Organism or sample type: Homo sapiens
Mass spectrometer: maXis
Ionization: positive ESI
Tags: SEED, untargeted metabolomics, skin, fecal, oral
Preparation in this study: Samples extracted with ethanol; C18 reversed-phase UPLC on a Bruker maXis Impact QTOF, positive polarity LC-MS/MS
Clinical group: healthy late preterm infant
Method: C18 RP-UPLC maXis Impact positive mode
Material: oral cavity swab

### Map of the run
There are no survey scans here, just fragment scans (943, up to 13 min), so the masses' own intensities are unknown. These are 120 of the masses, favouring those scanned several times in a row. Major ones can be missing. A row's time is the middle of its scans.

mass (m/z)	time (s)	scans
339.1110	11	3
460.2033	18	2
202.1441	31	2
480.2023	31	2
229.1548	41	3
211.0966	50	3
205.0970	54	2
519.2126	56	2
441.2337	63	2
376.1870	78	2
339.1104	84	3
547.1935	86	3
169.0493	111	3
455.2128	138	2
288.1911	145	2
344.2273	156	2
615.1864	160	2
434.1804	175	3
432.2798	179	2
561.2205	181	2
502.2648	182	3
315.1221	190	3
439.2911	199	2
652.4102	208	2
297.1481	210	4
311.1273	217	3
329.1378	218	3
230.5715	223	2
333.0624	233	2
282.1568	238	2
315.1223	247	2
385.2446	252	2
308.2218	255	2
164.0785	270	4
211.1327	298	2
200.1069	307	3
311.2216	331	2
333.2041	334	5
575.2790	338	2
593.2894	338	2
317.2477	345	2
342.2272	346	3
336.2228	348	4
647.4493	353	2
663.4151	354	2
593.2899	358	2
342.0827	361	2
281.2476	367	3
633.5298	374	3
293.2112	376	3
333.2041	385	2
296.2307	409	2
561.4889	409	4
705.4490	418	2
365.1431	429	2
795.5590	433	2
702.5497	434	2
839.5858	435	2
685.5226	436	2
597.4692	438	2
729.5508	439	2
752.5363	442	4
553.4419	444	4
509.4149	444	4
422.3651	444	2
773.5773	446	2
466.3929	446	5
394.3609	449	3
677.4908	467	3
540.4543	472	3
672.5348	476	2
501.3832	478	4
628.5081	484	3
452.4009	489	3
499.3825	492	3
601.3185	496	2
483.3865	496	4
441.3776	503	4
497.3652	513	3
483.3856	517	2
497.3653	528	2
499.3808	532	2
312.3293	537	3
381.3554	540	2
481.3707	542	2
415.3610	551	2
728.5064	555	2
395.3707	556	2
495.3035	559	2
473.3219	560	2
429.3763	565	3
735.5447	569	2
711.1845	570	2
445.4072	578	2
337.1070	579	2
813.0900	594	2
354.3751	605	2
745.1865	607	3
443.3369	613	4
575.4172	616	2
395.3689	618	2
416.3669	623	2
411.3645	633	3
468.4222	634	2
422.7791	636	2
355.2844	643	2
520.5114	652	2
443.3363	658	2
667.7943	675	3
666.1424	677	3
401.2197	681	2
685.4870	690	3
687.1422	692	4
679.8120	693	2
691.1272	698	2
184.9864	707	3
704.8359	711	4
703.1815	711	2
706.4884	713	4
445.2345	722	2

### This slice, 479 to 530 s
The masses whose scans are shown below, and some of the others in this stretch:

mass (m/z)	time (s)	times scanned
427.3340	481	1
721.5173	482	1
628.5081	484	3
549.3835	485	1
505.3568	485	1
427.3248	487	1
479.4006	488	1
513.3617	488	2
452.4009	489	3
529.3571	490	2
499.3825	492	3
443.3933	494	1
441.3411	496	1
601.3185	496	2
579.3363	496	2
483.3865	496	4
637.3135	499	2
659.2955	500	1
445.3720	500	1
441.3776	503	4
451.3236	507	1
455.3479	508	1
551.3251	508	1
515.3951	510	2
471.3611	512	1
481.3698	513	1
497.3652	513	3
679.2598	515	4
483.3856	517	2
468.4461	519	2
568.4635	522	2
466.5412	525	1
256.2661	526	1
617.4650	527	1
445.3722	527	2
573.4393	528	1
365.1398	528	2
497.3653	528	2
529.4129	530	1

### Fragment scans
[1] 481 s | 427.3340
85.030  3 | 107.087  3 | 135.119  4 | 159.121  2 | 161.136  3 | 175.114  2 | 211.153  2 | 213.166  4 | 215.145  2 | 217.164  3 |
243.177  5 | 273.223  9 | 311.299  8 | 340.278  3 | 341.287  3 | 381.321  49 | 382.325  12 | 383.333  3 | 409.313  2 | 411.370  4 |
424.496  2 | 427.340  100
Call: Low-mass fragments fit 107.087 C8H11+, 85.030 C4H5O2+.

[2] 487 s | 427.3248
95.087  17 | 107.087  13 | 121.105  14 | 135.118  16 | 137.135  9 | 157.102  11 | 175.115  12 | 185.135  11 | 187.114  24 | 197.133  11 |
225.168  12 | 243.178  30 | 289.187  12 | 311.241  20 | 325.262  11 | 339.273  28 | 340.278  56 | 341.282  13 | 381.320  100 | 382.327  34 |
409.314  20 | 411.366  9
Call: Tentative composition C28H43O3+. This scan alone may not settle the call.

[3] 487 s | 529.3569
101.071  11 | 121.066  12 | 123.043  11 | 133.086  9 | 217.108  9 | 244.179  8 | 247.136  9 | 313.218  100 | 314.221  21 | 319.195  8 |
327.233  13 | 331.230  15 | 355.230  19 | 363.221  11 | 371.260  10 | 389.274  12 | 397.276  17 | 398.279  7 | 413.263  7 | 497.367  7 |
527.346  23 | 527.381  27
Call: Low-mass fragments fit 101.071 C4H9N2O+.

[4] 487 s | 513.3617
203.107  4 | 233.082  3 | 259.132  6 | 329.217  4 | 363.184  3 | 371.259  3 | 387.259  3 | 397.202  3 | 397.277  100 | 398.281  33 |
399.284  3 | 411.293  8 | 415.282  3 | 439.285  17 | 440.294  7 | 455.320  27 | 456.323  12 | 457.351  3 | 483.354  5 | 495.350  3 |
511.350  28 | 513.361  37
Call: Candidate ion formulas, none certain: C26H49N4O6+ 0.11.

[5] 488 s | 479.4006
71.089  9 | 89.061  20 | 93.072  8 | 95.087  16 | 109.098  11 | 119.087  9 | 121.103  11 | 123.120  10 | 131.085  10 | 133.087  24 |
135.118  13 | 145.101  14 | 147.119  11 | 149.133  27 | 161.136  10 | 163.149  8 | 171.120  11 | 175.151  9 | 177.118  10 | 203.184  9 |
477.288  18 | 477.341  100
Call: Low-mass fragments fit 163.149 C12H19+, 149.133 C11H17+, 135.118 C10H15+, 95.087 C7H11+, 89.061 C4H9O2+. Possible markers: 89.061 (polyethylene glycol unit).

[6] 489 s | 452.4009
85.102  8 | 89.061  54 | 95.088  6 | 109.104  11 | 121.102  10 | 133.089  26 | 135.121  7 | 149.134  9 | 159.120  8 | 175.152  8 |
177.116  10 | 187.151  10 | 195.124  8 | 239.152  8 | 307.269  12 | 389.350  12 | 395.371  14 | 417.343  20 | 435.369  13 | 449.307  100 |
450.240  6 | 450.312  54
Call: Low-mass fragments fit 121.102 C9H13+, 89.061 C4H9O2+, 85.102 C6H13+. Possible markers: 89.061 (polyethylene glycol unit).

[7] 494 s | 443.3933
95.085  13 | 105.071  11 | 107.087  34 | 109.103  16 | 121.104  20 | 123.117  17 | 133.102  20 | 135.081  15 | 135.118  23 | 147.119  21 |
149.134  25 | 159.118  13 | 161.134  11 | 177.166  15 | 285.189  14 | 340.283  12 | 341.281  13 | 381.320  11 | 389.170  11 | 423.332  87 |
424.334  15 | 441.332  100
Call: Ion formula C30H51O2+; adduct and structure open. This scan alone may not settle the call.

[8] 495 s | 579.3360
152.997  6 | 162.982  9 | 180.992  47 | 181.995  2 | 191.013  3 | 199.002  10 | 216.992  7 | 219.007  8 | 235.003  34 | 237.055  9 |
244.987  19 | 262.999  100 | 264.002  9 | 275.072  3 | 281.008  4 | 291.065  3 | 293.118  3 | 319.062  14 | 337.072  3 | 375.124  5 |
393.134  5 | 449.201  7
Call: Tentative composition C28H52O10P+. This scan alone may not settle the call.

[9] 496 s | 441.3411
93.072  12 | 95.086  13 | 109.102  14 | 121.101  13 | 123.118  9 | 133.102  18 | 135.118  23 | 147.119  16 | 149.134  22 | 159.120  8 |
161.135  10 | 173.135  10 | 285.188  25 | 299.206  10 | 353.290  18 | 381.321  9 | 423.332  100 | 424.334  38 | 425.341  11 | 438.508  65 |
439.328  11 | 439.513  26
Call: Ion formula C29H45O3+; adduct and structure open. This scan alone may not settle the call.

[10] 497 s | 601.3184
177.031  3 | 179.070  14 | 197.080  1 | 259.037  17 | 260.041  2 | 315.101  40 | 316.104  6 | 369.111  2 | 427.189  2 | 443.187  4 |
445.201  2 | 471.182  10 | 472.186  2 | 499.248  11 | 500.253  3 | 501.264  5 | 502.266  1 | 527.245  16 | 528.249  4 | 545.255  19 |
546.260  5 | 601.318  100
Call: Tentative composition C28H51NaO10P+. This scan alone may not settle the call.

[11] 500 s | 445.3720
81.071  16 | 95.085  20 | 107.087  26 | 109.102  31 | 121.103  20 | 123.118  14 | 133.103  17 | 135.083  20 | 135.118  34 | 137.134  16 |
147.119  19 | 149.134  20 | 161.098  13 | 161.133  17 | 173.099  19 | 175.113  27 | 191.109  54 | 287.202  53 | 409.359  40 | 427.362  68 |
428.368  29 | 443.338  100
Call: Ion formula C29H49O3+; adduct and structure open. This scan alone may not settle the call.
Peaks:
- 81.071 C6H9+
- 95.085 C7H11+
- 107.087 C8H11+
- 109.102 C8H13+
- 123.118 C9H15+
- 133.103 C10H13+
- 135.118 C10H15+
- 137.134 C10H17+
- 147.119 C11H15+
- 149.134 C11H17+
- 161.098 C11H13O+
- 161.133 C12H17+
- 175.113 C12H15O+
- 287.202 C19H27O2+

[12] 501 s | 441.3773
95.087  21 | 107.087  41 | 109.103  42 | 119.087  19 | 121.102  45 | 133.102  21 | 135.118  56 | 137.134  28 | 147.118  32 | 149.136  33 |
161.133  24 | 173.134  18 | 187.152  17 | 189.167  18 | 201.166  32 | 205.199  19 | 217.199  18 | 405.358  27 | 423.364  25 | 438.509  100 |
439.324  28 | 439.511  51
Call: Tentative composition C30H49O2+. This scan alone may not settle the call.

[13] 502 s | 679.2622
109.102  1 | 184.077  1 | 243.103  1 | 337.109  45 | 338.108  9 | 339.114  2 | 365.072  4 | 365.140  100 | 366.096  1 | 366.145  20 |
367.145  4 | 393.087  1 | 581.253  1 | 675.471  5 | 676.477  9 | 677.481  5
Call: Candidate ion formulas, none certain: C33H43O15+ 0.29.

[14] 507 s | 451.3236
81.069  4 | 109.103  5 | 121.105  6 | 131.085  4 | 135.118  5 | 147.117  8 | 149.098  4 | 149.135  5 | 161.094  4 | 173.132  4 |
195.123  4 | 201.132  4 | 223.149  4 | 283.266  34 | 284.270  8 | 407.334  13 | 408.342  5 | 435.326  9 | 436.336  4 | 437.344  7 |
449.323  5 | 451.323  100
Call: Tentative composition C30H43O3+. This scan alone may not settle the call.
Peaks:
- 81.069 C6H9+
- 131.085 C10H11+
- 135.118 C10H15+
- 147.117 C11H15+
- 161.094 C11H13O+
- 173.132 C13H17+
- 223.149 C17H19+
- 283.266 C18H35O2+
- 407.334 C29H43O+ (CO2 lost)
- 451.323 C30H43O3+ precursor

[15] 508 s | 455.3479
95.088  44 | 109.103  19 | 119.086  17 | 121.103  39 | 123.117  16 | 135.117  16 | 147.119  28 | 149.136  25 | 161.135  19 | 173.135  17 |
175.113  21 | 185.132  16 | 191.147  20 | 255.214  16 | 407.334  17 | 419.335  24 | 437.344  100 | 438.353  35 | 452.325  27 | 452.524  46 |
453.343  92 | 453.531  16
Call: Low-mass fragments fit 135.117 C10H15+, 123.117 C9H15+, 121.103 C9H13+, 119.086 C9H11+, 109.103 C8H13+.

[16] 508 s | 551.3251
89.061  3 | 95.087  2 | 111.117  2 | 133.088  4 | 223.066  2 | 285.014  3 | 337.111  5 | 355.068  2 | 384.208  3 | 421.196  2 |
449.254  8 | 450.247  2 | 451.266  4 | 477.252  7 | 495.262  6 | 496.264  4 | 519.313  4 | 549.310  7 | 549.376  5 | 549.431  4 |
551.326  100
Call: Likely formula C33H43FN2O4 ([M+H]+, ion C33H44FN2O4+). This scan alone may not settle the call.
Peaks:
- 95.087 C7H11+
- 111.117 C8H15+
- 223.066 C14H8FN2+
- 421.196 C25H26FN2O3+
- 477.252 C29H34FN2O3+ (C4H10O lost)
- 495.262 C29H36FN2O4+ (C4H8 lost)
- 551.326 C33H44FN2O4+ precursor
Structure candidates for C33H43FN2O4 [M+H]+, most likely first:
- Cc1nc2c(cc(C3CCC(C)(C)CC3)n2C)c(-c2cc(F)c3c(c2C)CCCO3)c1C(OC(C)(C)C)C(=O)O, p=0.27
- not listed, p=0.73

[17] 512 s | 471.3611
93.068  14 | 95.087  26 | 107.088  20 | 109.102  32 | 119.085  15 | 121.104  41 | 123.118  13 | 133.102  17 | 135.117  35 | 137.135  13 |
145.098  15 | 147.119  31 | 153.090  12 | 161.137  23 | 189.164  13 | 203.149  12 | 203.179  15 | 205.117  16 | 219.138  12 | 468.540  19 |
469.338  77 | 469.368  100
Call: Low-mass fragments fit 135.117 C10H15+, 133.102 C10H13+, 123.118 C9H15+, 109.102 C8H13+, 95.087 C7H11+.

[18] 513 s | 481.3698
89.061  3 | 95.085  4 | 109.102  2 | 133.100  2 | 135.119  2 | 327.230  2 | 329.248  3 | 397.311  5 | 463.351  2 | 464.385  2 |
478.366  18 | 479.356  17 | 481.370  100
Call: Low-mass fragments fit 109.102 C8H13+, 89.061 C4H9O2+. Possible markers: 89.061 (polyethylene glycol unit).

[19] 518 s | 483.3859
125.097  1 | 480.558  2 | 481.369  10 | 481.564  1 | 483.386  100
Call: Tentative composition C30H52NaO3+. This scan alone may not settle the call.

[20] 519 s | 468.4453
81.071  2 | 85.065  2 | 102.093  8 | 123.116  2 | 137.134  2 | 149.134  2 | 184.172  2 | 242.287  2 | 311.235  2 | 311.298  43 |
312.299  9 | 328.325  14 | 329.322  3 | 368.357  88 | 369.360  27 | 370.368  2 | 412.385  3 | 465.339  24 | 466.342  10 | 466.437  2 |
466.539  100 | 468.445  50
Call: Tentative composition C29H58NO3+. This scan alone may not settle the call. Some main peaks are unassigned, so the spectrum may be mixed.

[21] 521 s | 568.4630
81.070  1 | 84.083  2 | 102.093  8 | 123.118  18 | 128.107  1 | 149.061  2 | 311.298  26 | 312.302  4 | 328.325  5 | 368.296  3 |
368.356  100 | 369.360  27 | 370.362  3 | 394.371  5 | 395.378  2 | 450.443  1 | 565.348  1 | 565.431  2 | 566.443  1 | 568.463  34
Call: Likely formula C33H61NO6 ([M+H]+, ion C33H62NO6+).
Peaks:
- 102.093 C5H12NO+
- 123.118 C9H15+
- 311.298 C20H39O2+
- 328.325 C20H42NO2+
- 368.356 C23H46NO2+
- 394.371 C25H48NO2+
- 568.463 C33H62NO6+ precursor
Structure candidates for C33H61NO6 [M+H]+, most likely first:
- CCCCCCCCCCCCCCCCCC(=O)OCCN1C(C)(C)CC(OC(=O)CCC(=O)O)CC1(C)C (in silico), p=0.22
- not listed, p=0.78

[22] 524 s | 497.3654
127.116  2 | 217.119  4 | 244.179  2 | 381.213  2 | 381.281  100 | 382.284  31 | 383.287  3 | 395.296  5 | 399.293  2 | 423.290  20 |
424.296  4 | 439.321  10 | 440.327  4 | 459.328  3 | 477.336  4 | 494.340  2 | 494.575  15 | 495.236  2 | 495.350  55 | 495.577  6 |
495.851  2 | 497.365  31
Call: Candidate ion formulas, none certain: C32H49O4+ 0.18.

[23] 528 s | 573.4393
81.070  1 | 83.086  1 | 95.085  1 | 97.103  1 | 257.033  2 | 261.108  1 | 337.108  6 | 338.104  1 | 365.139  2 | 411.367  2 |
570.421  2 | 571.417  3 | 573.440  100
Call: Low-mass fragments fit 83.086 C6H11+, 81.070 C6H9+.

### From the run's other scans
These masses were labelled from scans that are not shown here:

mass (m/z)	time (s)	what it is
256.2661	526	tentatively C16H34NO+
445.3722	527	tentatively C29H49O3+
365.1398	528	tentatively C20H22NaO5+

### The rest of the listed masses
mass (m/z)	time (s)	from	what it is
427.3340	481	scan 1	unknown
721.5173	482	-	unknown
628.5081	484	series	probably a PEG-type polymer or detergent, one of a series 44.026 Da apart in neutral mass
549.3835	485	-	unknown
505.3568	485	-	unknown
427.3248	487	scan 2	tentatively C28H43O3+
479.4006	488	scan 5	unknown
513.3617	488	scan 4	unknown
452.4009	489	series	probably a PEG-type polymer or detergent, one of a series 44.026 Da apart in neutral mass
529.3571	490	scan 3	unknown
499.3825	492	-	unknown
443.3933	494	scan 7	probably C30H51O2+
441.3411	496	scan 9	probably C29H45O3+
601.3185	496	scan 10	tentatively C28H51NaO10P+
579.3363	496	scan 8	tentatively C28H52O10P+
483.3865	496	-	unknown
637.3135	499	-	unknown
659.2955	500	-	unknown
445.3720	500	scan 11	probably C29H49O3+
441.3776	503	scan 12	tentatively C30H49O2+
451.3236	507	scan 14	tentatively C30H43O3+
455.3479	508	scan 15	unknown
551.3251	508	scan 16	probably C33H43FN2O4 [M+H]+
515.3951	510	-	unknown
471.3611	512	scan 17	unknown
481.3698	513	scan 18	unknown
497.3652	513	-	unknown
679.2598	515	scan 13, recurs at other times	unknown (perhaps background, or a peak's tail)
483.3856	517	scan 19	tentatively C30H52NaO3+
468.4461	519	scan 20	tentatively C29H58NO3+ (the spectrum may be mixed)
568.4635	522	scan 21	probably C33H61NO6 [M+H]+
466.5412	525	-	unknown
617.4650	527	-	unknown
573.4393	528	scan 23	unknown
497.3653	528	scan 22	unknown
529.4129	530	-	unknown